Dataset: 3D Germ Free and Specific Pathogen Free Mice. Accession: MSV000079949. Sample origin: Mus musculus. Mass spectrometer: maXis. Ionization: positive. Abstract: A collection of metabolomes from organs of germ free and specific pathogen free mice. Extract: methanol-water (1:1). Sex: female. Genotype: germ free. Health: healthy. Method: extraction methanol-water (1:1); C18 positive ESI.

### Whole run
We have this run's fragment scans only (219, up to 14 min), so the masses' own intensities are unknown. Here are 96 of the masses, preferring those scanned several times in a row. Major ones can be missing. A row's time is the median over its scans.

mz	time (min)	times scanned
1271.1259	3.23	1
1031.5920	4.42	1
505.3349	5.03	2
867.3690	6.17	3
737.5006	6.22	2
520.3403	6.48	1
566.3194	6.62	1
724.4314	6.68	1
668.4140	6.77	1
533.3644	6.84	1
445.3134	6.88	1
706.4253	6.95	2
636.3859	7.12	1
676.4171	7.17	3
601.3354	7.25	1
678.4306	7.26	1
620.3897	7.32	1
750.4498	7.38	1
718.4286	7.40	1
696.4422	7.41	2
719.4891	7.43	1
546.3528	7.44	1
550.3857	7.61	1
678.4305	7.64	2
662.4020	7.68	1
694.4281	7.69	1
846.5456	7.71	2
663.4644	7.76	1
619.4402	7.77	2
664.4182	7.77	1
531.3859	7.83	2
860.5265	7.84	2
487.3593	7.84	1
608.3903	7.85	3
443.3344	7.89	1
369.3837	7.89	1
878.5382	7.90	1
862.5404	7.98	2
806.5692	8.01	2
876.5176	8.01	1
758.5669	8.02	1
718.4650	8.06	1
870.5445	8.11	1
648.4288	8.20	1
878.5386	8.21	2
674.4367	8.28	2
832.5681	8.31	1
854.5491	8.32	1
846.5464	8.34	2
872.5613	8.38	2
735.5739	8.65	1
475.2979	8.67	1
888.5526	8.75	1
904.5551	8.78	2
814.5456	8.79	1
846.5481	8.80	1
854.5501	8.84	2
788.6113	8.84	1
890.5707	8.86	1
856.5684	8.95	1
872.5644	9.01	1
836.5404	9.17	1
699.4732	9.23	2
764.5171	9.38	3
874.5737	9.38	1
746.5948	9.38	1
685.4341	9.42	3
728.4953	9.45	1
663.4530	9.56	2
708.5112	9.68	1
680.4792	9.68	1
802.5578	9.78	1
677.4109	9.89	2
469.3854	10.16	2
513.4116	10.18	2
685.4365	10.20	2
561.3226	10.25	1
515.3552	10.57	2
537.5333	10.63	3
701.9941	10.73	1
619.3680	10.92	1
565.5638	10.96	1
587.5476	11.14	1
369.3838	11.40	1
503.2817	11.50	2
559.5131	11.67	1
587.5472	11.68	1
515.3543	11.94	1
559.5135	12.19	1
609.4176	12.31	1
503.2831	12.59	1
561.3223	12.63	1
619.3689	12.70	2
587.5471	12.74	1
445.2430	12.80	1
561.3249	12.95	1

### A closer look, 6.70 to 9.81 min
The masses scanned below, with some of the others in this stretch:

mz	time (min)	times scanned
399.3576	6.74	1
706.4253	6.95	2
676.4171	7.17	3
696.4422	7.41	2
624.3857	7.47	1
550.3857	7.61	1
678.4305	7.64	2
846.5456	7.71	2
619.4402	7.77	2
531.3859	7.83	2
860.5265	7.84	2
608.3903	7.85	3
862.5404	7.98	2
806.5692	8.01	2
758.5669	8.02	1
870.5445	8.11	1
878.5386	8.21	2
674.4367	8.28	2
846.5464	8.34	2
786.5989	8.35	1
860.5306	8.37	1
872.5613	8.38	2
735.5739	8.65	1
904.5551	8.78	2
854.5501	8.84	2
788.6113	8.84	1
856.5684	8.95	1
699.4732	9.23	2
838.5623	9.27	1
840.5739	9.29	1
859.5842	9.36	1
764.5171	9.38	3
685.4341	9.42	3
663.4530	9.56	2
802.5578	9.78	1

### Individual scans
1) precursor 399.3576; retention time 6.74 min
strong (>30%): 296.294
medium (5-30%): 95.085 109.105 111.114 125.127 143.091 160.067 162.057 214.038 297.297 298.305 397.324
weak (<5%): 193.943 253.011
Ion C23H47N2O3+, likely [M+H]+ of C23H46N2O3; structure open. Likely class: Carboxylic acids and derivatives.
Fragment ions:
296.294 = C19H38NO+ loss of C4H9NO2
95.085 = C7H11+
Structure candidates for C23H46N2O3 [M+H]+, most likely first:
0.50 pendecamaine, CCCCCCCCCCCCCCCC(=O)NCCC[N+](C)(C)CC(=O)[O-]
0.50 other

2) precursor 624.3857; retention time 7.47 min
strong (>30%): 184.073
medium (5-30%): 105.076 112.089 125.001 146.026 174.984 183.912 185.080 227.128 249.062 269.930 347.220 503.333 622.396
Ion formula probably C30H59NO10P+.
Fragment ions:
503.333 = C23H52O9P+ loss of C7H7NO
227.128 = C12H19O4+
185.080 = C9H13O4+
125.001 = C2H6O4P+

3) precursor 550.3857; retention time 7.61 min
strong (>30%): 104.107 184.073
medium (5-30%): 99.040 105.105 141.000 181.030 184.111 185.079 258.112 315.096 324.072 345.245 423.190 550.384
Level 3: LPC 20:1 | C28H56NO7P | [M+H]+. Double-bond position and branching are not determined.
Fragment ions:
550.384 = C28H57NO7P+ precursor
184.111 = C13H14N+
104.107 = C5H14NO+

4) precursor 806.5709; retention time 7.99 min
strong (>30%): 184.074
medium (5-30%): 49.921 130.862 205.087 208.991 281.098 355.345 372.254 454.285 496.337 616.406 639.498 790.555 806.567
PC 38:6, C46H80NO8P, [M+H]+; phosphatidylcholine by its class-specific fragments.
Fragment ions:
806.567 = C46H81NO8P+ precursor
790.555 = C46H79O8P+•
496.337 = C24H51NO7P+
454.285 = C25H43O5P+•
372.254 = C23H34NO3+
205.087 = C12H13O3+

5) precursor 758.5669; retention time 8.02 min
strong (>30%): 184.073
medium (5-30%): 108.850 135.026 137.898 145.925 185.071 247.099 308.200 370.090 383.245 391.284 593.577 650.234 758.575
Lipid: PC 34:2 (C42H80NO8P, [M+H]+).
Fragment ions:
758.575 = C42H81NO8P+ precursor
391.284 = C24H39O4+
247.099 = C17H13NO+•

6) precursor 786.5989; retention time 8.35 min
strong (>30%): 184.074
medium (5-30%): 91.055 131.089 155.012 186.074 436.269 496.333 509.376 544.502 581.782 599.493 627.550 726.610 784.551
phosphatidylcholine; PC 36:2; C44H84NO8P; [M+H]+. Sum composition; the individual chains are not resolved.
Fragment ions:
509.376 = C30H54O4P+

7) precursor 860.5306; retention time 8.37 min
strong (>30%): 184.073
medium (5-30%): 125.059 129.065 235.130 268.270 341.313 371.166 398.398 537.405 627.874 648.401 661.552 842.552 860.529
Ion formula probably C44H79NO13P+. This scan alone may not settle the call.
Fragment ions:
860.529 = C44H79NO13P+ precursor
648.401 = C33H61O10P+•
537.405 = C32H58O4P+
398.398 = C25H52NO2+

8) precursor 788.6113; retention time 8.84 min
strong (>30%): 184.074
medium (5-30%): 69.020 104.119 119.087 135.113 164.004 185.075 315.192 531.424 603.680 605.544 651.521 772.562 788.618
Fragments are those of a phosphatidylcholine. Mass fits PC 36:1, C44H86NO8P, as [M+H]+.
Fragment ions:
788.618 = C44H87NO8P+ precursor
603.680 = C43H87+ loss of CNO8P
315.192 = C13H32O6P+

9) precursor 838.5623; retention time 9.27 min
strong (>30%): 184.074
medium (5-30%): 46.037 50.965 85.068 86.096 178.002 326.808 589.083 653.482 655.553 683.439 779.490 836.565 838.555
Ion formula probably C46H81NO10P+. This scan alone may not settle the call.

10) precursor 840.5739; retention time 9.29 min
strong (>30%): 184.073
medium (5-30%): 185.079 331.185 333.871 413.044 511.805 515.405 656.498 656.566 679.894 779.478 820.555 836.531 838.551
Composition C46H83NO10P+; not identified further.

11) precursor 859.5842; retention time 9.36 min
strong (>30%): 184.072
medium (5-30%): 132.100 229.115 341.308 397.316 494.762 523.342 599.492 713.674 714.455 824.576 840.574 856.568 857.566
Ion formula probably C46H85NO11P+. What was isolated is the M+1 isotope of that ion.

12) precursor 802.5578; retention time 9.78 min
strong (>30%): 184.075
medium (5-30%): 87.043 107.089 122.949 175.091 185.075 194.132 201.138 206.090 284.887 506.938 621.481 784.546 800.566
Ion formula probably C43H81NO10P+. This scan alone may not settle the call.
Fragment ions:
784.546 = C43H79NO9P+ loss of H2O
87.043 = C4H7O2+

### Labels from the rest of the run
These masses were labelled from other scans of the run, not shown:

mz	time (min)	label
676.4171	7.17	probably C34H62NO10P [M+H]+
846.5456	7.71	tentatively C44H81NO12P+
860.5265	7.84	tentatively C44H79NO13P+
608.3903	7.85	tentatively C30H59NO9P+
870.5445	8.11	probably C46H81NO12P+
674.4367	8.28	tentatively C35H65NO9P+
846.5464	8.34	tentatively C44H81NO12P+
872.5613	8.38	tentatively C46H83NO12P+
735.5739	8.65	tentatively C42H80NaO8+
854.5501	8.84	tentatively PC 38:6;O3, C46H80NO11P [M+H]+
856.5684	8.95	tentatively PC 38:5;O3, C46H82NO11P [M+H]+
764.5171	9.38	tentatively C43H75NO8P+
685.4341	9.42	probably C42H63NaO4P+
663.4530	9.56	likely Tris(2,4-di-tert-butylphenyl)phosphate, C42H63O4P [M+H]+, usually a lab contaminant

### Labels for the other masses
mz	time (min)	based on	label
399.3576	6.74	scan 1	probably C23H46N2O3 [M+H]+
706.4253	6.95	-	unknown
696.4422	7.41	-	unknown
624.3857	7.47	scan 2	tentatively C30H59NO10P+
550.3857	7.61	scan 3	LPC 20:1, C28H56NO7P [M+H]+
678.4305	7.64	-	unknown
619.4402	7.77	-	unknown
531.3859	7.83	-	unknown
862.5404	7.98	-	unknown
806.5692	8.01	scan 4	PC 38:6, C46H80NO8P [M+H]+
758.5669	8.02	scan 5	PC 34:2, C42H80NO8P [M+H]+
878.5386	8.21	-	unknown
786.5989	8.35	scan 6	PC 36:2, C44H84NO8P [M+H]+
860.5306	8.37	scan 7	tentatively C44H79NO13P+
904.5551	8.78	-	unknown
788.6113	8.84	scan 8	PC 36:1, C44H86NO8P [M+H]+
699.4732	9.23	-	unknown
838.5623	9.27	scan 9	tentatively C46H81NO10P+
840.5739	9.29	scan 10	C46H83NO10P+
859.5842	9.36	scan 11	perhaps an isotope peak of C46H85NO11P+
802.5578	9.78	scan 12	tentatively C43H81NO10P+